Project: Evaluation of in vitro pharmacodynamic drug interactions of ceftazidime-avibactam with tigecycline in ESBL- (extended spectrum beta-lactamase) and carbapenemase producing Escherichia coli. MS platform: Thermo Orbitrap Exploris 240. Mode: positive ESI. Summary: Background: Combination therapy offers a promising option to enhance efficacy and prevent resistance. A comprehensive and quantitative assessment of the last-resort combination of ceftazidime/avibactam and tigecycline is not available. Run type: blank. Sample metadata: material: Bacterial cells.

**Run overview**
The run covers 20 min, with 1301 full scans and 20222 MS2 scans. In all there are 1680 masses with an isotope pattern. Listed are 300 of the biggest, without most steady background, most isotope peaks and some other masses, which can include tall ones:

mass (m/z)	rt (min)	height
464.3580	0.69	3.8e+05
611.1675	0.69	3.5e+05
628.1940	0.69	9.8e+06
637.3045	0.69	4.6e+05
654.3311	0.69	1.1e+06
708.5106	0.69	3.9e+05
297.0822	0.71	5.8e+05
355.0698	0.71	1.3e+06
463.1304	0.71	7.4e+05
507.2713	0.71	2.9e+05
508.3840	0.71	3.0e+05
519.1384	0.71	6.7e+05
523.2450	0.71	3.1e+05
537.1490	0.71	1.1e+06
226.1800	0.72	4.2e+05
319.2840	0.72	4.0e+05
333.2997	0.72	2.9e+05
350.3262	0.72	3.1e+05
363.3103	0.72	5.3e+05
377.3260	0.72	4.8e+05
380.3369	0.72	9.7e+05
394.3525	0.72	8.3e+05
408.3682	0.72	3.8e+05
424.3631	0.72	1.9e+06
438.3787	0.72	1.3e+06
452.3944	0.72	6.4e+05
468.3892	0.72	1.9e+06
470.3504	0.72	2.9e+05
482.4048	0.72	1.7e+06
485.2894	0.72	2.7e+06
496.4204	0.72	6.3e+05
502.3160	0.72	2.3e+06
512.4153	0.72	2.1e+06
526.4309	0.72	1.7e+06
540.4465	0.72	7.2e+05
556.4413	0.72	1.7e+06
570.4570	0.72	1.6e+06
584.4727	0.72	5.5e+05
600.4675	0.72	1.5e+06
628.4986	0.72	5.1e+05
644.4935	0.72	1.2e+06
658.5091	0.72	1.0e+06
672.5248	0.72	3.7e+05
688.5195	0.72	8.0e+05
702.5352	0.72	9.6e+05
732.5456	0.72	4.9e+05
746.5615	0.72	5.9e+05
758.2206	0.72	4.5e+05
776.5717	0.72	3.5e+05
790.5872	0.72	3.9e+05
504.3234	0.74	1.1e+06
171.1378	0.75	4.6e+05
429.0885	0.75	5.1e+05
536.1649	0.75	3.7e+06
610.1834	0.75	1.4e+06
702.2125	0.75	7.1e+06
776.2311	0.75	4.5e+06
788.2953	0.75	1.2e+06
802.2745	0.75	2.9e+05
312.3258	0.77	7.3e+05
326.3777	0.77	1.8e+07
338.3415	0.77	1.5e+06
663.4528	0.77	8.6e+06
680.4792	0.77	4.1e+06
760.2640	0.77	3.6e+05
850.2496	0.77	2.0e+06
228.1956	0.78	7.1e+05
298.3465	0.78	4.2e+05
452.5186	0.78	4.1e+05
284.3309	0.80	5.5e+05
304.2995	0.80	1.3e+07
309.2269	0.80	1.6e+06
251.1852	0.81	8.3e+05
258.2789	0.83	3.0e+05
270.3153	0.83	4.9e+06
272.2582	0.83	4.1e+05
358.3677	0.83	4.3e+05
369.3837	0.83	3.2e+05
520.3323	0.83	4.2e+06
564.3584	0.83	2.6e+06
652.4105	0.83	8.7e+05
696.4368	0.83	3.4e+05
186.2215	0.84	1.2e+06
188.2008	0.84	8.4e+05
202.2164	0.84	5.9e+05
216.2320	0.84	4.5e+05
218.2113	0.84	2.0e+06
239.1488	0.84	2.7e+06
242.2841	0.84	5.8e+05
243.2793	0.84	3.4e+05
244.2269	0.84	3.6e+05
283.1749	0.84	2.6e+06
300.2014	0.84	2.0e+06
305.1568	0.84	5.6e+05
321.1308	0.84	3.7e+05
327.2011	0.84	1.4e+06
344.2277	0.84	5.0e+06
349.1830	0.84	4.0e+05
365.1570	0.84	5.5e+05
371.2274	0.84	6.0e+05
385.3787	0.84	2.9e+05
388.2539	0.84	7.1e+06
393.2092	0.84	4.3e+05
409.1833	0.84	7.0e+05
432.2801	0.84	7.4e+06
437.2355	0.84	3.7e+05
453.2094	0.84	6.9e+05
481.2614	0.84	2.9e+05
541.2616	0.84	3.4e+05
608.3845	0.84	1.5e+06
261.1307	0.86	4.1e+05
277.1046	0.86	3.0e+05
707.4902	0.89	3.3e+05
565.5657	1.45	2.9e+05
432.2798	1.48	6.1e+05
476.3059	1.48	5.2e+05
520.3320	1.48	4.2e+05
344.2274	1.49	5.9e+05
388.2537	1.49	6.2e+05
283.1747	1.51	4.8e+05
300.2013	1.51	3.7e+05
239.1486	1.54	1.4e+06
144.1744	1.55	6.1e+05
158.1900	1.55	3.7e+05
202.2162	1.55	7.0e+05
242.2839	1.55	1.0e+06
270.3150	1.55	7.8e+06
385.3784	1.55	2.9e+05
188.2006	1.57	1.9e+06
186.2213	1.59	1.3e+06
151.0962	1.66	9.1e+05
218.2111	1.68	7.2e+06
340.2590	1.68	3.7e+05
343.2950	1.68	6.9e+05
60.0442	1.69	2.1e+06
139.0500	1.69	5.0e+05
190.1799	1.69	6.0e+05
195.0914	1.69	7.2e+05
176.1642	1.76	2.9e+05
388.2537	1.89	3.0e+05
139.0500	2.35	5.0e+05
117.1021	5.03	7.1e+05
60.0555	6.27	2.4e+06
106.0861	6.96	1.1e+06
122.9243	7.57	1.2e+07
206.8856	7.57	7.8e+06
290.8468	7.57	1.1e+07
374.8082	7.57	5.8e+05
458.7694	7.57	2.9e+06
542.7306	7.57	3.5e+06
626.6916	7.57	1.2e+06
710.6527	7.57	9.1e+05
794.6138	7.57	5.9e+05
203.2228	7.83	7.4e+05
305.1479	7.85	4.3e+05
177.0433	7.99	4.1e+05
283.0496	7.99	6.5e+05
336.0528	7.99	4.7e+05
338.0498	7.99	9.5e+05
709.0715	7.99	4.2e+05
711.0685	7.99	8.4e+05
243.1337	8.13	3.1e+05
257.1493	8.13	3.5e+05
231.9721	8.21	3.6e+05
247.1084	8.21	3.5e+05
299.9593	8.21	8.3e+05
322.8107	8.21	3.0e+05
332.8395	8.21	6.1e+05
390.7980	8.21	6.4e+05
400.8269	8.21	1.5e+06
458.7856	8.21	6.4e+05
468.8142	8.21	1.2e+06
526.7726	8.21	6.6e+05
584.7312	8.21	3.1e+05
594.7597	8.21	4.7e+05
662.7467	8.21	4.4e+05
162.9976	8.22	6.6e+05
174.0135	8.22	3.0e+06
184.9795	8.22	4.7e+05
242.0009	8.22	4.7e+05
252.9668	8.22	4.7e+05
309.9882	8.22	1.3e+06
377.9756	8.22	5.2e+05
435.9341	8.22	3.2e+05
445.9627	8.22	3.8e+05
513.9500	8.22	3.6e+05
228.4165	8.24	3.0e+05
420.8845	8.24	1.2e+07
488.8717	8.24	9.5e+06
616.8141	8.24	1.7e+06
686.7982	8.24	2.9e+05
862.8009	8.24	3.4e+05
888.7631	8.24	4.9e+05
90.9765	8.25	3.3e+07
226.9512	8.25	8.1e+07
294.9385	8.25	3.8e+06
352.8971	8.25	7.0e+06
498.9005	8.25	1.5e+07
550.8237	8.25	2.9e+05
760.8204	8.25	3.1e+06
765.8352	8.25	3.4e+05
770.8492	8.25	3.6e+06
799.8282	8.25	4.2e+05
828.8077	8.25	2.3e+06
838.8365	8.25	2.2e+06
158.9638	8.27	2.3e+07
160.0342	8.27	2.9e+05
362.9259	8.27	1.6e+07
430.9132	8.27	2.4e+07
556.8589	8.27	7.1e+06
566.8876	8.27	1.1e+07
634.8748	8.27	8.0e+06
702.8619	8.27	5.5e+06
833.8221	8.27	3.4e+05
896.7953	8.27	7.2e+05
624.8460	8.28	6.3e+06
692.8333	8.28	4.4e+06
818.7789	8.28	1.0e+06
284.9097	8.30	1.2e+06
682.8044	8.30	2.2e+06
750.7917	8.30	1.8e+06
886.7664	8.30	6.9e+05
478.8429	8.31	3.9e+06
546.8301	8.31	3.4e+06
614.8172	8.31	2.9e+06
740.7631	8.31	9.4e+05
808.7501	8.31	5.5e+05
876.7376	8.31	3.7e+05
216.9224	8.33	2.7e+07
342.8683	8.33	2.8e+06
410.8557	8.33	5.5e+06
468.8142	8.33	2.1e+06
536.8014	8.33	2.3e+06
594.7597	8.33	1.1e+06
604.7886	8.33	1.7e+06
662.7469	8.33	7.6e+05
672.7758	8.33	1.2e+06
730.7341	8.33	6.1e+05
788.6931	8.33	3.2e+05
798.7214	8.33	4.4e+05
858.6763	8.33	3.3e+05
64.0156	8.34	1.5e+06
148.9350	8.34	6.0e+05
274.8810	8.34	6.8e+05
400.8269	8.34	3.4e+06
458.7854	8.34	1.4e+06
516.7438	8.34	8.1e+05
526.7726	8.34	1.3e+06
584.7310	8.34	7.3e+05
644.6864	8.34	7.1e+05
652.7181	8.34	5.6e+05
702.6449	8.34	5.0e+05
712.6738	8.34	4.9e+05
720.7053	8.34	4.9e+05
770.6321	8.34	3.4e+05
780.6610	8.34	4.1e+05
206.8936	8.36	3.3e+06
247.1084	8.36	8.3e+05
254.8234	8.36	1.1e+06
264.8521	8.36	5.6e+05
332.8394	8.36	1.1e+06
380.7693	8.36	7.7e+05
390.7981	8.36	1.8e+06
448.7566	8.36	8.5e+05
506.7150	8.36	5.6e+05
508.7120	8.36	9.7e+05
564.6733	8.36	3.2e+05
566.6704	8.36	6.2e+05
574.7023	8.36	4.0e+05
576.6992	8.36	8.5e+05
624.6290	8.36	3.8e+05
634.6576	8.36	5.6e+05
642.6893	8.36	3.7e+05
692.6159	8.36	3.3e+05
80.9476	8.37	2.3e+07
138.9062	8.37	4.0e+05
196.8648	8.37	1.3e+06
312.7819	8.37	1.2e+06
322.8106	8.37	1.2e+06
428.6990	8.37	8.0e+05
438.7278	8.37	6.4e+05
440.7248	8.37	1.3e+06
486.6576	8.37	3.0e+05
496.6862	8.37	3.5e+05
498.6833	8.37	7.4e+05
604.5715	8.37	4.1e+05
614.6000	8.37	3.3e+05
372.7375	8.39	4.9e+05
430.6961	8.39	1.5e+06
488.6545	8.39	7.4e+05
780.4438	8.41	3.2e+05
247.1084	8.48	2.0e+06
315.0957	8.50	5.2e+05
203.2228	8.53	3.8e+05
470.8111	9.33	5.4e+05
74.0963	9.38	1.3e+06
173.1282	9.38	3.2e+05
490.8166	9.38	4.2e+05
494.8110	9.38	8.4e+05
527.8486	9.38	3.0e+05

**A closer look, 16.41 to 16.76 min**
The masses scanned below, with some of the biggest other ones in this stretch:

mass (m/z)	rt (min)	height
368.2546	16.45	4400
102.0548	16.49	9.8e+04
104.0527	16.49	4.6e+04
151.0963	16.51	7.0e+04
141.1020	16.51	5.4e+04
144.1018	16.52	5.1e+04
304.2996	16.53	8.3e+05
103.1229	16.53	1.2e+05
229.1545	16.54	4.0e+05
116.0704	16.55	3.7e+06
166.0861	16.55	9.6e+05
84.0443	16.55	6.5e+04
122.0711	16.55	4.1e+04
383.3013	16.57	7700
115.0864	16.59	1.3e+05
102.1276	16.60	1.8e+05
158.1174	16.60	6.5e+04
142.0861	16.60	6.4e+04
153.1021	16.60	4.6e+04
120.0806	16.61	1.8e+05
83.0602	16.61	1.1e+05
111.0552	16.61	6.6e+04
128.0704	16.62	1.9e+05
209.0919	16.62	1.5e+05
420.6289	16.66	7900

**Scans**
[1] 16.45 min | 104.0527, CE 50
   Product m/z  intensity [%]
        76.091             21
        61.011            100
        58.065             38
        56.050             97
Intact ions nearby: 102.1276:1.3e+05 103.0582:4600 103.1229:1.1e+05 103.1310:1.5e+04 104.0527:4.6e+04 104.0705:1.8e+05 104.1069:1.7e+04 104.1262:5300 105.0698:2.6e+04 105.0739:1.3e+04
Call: Ion formula C4H10NS+; adduct and structure open. May be an in-source fragment. Estimated probability 1.00.
Peaks: m/z 61.011 C2H5S+ (C2H5N lost); m/z 58.065 C3H8N+ (CH2S lost); m/z 56.050 C3H6N+ (CH4S lost)

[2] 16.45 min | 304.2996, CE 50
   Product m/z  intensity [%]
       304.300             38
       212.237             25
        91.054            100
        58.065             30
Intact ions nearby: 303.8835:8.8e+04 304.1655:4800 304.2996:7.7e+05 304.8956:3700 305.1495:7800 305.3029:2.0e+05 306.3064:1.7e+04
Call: Benzododecinium, CCCCCCCCCCCC[N+](C)(C)Cc1ccccc1 or a close isomer (C21H38N, [M]+). Estimated probability 0.97. Class: Benzene and substituted derivatives.
Peaks: m/z 304.300 precursor; m/z 212.237 C14H30N+ (C7H8 lost); m/z 91.054 C7H7+; m/z 58.065 C3H8N+

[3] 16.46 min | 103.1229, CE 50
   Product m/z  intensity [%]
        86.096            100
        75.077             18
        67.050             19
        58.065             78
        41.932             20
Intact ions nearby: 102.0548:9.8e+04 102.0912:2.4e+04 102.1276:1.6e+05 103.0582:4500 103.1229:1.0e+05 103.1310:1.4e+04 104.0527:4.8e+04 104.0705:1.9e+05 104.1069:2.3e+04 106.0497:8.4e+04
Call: Ion C5H15N2+, likely [M+H]+ of C5H14N2; structure open. Estimated probability 0.98. Class: Organonitrogen compounds.
Peaks: m/z 86.096 C5H12N+ (NH3 lost); m/z 58.065 C3H8N+ (C2H7N lost)
Ranked candidates for C5H14N2 [M+H]+: Dimethylaminopropylamine, CN(C)CCCN: 25%; Cadaverine, NCCCCCN: 4%; not listed: 71%

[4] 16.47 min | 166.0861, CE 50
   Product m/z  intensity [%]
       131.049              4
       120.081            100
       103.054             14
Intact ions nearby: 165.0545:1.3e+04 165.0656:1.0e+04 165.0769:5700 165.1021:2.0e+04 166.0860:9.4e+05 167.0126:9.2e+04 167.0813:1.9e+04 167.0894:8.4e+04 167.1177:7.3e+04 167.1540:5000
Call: C9H11NO2, seen as [M+H]+; assigned to Phenylalanine, NC(Cc1ccccc1)C(=O)O. Estimated probability 0.95. Class: Carboxylic acids and derivatives.
Peaks: m/z 131.049 C9H7O+ (H2O + NH3 lost); m/z 120.081 C8H10N+ phenylalanine immonium; m/z 103.054 C8H7+ (CH5NO2 lost)
Ranked candidates for C9H11NO2 [M+H]+: Phenylalanine, NC(Cc1ccccc1)C(=O)O: 95%; not listed: 5%

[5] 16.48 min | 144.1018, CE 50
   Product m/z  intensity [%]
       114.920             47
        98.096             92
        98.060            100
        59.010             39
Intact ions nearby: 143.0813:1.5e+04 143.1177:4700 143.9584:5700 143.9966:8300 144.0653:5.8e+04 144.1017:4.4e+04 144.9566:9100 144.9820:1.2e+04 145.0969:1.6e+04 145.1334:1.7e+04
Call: Ion formula C7H14NO2+; adduct and structure open. Estimated probability 1.00.
Peaks: m/z 98.096 C6H12N+ (CH2O2 lost); m/z 98.060 C5H8NO+ (C2H6O lost)

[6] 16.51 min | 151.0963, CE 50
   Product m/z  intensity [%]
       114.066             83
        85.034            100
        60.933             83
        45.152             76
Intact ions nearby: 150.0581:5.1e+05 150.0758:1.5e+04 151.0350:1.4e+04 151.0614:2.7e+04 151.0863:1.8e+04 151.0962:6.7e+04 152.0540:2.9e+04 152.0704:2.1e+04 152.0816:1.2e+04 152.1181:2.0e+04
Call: Tentative composition C6H15O4+. Much of the strong signal is not assigned to this ion. The spectrum may be mixed.

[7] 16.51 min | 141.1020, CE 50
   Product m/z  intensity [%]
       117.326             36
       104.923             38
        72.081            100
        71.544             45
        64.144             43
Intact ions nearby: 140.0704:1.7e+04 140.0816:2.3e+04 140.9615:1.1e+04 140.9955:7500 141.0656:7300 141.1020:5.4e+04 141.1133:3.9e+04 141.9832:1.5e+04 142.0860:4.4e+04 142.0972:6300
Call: Ion formula C7H13N2O+; adduct and structure open. A better scan would help confirm this. Much of the strong signal is not assigned to this ion. The spectrum may be mixed.

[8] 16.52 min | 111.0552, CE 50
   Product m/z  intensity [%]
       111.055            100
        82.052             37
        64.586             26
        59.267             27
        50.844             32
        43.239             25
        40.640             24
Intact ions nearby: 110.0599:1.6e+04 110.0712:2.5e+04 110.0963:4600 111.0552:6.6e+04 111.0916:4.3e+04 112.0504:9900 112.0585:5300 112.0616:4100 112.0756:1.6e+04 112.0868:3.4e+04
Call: Tentative composition C5H7N2O+. A better scan would help confirm this.

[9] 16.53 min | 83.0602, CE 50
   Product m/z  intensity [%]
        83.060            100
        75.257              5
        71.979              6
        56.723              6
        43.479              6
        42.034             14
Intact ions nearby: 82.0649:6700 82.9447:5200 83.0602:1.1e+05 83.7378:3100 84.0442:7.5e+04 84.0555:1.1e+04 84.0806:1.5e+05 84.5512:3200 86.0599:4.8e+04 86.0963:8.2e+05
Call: Ion formula C4H7N2+; adduct and structure open. A better scan would help confirm this.

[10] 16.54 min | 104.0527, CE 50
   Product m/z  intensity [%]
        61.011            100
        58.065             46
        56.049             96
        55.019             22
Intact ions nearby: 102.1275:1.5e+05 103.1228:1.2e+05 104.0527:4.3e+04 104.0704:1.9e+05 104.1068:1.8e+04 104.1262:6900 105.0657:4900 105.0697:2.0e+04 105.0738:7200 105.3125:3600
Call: Ion formula C4H10NS+; adduct and structure open. May be an in-source fragment. Estimated probability 1.00.
Peaks: m/z 61.011 C2H5S+ (C2H5N lost); m/z 58.065 C3H8N+ (CH2S lost); m/z 56.049 C3H6N+ (CH4S lost)

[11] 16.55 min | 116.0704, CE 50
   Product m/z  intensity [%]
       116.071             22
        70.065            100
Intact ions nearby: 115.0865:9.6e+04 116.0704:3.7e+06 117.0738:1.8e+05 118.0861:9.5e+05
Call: Ion formula C5H10NO2+; adduct and structure open. This ion alone may not settle the call. Estimated probability 0.98.
Peaks: m/z 116.071 precursor; m/z 70.065 C4H8N+ (CH2O2 lost)

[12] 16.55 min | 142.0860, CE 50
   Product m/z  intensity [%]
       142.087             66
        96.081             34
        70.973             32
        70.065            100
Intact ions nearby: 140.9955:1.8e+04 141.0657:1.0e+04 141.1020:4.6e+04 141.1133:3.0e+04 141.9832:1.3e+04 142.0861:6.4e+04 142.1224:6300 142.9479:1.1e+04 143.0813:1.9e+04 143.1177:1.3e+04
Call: Ion formula C7H12NO2+; adduct and structure open. Estimated probability 0.99.
Peaks: m/z 142.087 precursor; m/z 96.081 C6H10N+ (CH2O2 lost); m/z 70.065 C4H8N+ (C3H4O2 lost)

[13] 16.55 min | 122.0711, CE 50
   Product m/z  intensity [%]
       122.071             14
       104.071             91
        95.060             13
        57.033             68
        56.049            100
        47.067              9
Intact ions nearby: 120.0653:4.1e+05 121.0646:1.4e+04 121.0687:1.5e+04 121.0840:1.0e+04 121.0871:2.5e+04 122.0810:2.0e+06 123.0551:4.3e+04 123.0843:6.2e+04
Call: Unknown. The spectrum may be mixed.

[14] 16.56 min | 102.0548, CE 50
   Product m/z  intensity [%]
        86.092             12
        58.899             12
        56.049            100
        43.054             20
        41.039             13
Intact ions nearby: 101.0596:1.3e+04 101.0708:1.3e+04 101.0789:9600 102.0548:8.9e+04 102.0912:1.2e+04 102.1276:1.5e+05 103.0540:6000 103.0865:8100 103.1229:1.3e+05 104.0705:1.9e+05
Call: Ion formula C4H8NO2+; adduct and structure open. May be an in-source fragment. Estimated probability 1.00.
Peaks: m/z 56.049 C3H6N+ (CH2O2 lost); m/z 43.054 C3H7+ (CHNO2 lost); m/z 41.039 C3H5+ (CH3NO2 lost)

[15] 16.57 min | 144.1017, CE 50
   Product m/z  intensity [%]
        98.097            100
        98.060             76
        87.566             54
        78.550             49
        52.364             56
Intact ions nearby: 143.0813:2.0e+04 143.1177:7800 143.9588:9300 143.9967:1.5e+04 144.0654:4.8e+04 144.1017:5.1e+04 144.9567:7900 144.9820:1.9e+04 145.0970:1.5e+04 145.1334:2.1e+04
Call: Ion formula C7H14NO2+; adduct and structure open. A better scan would help confirm this. Estimated probability 0.98. The spectrum may be mixed.
Peaks: m/z 98.097 C6H12N+ (CH2O2 lost); m/z 98.060 C5H8NO+ (C2H6O lost)

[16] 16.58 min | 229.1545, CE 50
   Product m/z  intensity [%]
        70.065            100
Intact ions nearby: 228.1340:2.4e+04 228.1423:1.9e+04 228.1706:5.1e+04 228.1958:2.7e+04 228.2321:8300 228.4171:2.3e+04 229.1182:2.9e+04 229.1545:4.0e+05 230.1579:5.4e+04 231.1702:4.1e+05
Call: Tentative composition C11H21N2O3+. Estimated probability 0.64.
Peaks: m/z 70.065 C4H8N+

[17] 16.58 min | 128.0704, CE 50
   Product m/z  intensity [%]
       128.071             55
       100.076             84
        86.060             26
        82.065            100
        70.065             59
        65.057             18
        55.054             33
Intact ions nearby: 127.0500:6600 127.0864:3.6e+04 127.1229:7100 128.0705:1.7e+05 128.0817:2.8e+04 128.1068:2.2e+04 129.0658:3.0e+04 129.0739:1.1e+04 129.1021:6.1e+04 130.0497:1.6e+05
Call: Ion formula C6H10NO2+; adduct and structure open. Estimated probability 0.99.
Peaks: m/z 128.071 precursor; m/z 100.076 C5H10NO+ (CO lost); m/z 86.060 C4H8NO+ (C2H2O lost); m/z 82.065 C5H8N+ (CH2O2 lost); m/z 70.065 C4H8N+ (C2H2O2 lost); m/z 55.054 C4H7+ (C2H3NO2 lost)
Ranked candidates for C6H9NO2 [M+H]+: 5,6,7,7a-tetrahydro-3H-pyrrolo[1,2-c][1,3]oxazol-1-one, O=C1OCN2CCCC12: 21%; not listed: 79%

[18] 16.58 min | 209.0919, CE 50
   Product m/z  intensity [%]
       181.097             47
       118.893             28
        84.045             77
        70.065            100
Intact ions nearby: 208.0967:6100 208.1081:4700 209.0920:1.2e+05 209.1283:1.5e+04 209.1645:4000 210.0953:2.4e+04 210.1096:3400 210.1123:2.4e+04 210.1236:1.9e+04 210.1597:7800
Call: Ion formula C10H13N2O3+; adduct and structure open. Estimated probability 0.97. Class: Carboxylic acids and derivatives.
Peaks: m/z 181.097 C9H13N2O2+ (CO lost); m/z 84.045 C4H6NO+; m/z 70.065 C4H8N+

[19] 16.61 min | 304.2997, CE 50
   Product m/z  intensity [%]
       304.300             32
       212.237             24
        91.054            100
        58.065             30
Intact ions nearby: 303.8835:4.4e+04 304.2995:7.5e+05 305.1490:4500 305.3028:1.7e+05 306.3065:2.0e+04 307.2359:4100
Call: Ion formula C21H38N+; adduct and structure open. Estimated probability 1.00. Class: Benzene and substituted derivatives.
Peaks: m/z 304.300 precursor; m/z 212.237 C14H30N+ (C7H8 lost); m/z 91.054 C7H7+; m/z 58.065 C3H8N+

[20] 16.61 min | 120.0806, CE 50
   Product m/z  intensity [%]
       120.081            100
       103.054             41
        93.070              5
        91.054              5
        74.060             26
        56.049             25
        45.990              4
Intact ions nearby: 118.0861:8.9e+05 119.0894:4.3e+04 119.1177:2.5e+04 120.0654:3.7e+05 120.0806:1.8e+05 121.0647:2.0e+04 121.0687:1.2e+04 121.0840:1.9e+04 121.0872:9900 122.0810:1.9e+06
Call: Ion formula C8H10N+; adduct and structure open. May be an in-source fragment. Estimated probability 1.00.
Peaks: m/z 120.081 precursor; m/z 103.054 C8H7+ (NH3 lost); m/z 93.070 C7H9+ (HCN lost); m/z 91.054 C7H7+ (CH3N lost); m/z 56.049 C3H6N+ (C5H4 lost)

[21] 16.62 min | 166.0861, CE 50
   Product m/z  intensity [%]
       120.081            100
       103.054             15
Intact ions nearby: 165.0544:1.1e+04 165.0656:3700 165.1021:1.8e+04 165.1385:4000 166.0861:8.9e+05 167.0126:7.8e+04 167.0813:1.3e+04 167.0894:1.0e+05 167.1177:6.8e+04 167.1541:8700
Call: C9H11NO2, seen as [M+H]+; assigned to Phenylalanine, NC(Cc1ccccc1)C(=O)O. Estimated probability 0.95.
Peaks: m/z 120.081 C8H10N+ phenylalanine immonium; m/z 103.054 C8H7+ (CH5NO2 lost)
Ranked candidates for C9H11NO2 [M+H]+: Phenylalanine, NC(Cc1ccccc1)C(=O)O: 95%; not listed: 5%

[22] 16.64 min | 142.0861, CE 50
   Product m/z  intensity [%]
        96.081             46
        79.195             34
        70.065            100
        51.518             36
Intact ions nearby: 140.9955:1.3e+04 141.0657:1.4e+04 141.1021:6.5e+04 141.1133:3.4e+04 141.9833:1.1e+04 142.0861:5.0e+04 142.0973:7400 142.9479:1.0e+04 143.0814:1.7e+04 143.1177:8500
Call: Ion formula C7H12NO2+; adduct and structure open. Estimated probability 1.00.
Peaks: m/z 96.081 C6H10N+ (CH2O2 lost); m/z 70.065 C4H8N+ (C3H4O2 lost)
Ranked candidates for C7H11NO2 [M+H]+: CC1OC(=O)C2CCCN12: 14%; not listed: 86%

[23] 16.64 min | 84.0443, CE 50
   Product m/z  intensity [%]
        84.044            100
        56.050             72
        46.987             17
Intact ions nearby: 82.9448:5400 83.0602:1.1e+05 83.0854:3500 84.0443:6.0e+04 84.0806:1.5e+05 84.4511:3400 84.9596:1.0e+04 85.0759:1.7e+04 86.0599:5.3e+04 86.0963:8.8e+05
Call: Ion C4H6NO+, likely [M+H]+ of C4H5NO; structure open. A better scan would help confirm this. Estimated probability 0.75. The spectrum may be mixed.
Peaks: m/z 84.044 precursor; m/z 56.050 C3H6N+ (CO lost)

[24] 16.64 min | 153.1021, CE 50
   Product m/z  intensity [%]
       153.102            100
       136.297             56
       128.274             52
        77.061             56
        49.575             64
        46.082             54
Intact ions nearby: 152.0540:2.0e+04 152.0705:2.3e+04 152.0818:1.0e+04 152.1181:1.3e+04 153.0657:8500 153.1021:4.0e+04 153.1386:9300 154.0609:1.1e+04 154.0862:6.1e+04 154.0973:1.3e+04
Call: Tentative composition C8H13N2O+. May be an in-source fragment. Much of the strong signal is not assigned to this ion.

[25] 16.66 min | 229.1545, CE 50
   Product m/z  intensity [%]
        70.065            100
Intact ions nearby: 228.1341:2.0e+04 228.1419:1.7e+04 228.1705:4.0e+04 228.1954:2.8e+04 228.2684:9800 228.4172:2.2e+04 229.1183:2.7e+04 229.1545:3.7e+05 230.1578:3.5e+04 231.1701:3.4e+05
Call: Tentative composition C11H21N2O3+. Estimated probability 0.64. Class: Carboxylic acids and derivatives.
Peaks: m/z 70.065 C4H8N+
Ranked candidates for C11H20N2O3 [M+H]+: Pro-ile, CCC(C)C(NC(=O)C1CCCN1)C(=O)O: 10%; not listed: 90%

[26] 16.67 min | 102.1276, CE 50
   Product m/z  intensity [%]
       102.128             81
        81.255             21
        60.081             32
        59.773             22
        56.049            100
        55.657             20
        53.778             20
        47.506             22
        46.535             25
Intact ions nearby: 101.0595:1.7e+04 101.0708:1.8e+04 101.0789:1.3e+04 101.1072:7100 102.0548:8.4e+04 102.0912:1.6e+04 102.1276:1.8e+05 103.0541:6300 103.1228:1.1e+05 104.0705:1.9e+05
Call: Ion C6H16N+, likely [M+H]+ of C6H15N; structure open.

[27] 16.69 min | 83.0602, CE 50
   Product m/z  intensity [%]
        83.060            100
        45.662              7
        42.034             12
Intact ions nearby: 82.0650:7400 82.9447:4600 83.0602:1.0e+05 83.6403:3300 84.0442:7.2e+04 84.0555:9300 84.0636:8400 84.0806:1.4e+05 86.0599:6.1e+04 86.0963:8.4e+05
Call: Ion formula C4H7N2+; adduct and structure open. A better scan would help confirm this. Estimated probability 0.98.
Peaks: m/z 83.060 precursor; m/z 42.034 C2H4N+ (C2H3N lost)

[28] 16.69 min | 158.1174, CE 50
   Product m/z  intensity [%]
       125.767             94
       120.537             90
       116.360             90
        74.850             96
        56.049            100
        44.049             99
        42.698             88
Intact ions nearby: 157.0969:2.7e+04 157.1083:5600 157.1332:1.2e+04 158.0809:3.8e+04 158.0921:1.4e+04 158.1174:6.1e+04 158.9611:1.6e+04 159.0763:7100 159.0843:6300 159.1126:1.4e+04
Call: Ion formula C8H16NO2+; adduct and structure open. A better scan would help confirm this. Much of the strong signal is not assigned to this ion. The spectrum may be mixed.

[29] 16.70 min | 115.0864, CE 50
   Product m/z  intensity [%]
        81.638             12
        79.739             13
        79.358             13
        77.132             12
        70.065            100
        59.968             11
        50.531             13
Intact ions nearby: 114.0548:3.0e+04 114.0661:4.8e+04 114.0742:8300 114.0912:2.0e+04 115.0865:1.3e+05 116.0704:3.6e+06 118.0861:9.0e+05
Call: Ion C5H11N2O+, likely [M+H]+ of C5H10N2O; structure open. A better scan would help confirm this. Estimated probability 0.71.
Peaks: m/z 70.065 C4H8N+ (CH3NO lost)
Ranked candidates for C5H10N2O [M+H]+: prolinamide, NC(=O)C1CCCN1: 10%; 3-aminopiperidin-2-one, NC1CCCNC1=O: 4%; not listed: 86%

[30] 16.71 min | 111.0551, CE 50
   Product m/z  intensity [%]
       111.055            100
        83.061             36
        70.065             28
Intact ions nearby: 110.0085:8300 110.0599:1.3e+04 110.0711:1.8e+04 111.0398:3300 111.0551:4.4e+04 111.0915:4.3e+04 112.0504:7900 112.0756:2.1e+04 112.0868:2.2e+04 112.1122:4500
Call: Ion formula C5H7N2O+; adduct and structure open. Estimated probability 0.92.
Peaks: m/z 111.055 precursor; m/z 83.061 C4H7N2+ (CO lost)

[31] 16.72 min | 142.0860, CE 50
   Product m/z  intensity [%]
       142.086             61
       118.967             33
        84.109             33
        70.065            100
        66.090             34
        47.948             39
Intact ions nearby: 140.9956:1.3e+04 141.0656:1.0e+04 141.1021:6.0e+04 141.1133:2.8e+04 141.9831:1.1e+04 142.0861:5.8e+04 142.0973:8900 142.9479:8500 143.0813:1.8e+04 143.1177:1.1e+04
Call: Ion C7H12NO2+, likely [M+H]+ of C7H11NO2; structure open.

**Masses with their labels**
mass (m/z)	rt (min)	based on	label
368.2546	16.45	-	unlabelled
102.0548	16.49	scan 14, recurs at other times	C4H8NO2+ (perhaps background, or a peak's tail)
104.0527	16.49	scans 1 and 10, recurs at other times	C4H10NS+ (perhaps background, or a peak's tail)
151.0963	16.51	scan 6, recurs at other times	tentatively C6H15O4+ (the spectrum may be mixed) (perhaps background, or a peak's tail)
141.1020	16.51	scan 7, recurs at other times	probably C7H13N2O+ (the spectrum may be mixed) (perhaps background, or a peak's tail)
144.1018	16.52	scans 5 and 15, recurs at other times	C7H14NO2+ (perhaps background, or a peak's tail)
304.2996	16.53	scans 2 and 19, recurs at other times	Benzododecinium or an isomer, C21H38N [M]+, usually a lab contaminant (perhaps background, or a peak's tail)
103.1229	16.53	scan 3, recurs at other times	probably C5H14N2 [M+H]+ (perhaps background, or a peak's tail)
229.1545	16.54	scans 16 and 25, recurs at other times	tentatively C11H21N2O3+ (perhaps background, or a peak's tail)
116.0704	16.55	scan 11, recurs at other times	probably C5H10NO2+ (perhaps background, or a peak's tail)
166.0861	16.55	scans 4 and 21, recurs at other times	Phenylalanine, C9H11NO2 [M+H]+ (perhaps background, or a peak's tail)
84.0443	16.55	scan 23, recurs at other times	probably C4H5NO [M+H]+ (the spectrum may be mixed) (perhaps background, or a peak's tail)
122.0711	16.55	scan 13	unlabelled
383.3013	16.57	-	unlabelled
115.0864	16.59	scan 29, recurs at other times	probably C5H10N2O [M+H]+ (perhaps background, or a peak's tail)
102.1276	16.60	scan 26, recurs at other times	probably C6H15N [M+H]+ (perhaps background, or a peak's tail)
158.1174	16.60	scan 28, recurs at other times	probably C8H16NO2+ (the spectrum may be mixed) (perhaps background, or a peak's tail)
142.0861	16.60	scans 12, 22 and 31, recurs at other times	probably C7H11NO2 [M+H]+ (perhaps background, or a peak's tail)
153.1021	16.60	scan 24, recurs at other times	tentatively C8H13N2O+ (the spectrum may be mixed) (perhaps background, or a peak's tail)
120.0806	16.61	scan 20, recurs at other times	C8H10N+ (perhaps background, or a peak's tail)
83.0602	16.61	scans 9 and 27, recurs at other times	probably C4H7N2+ (perhaps background, or a peak's tail)
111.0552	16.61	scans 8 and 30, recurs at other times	tentatively C5H7N2O+ (perhaps background, or a peak's tail)
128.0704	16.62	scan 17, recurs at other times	C6H10NO2+ (perhaps background, or a peak's tail)
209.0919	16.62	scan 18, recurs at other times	C10H13N2O3+ (perhaps background, or a peak's tail)
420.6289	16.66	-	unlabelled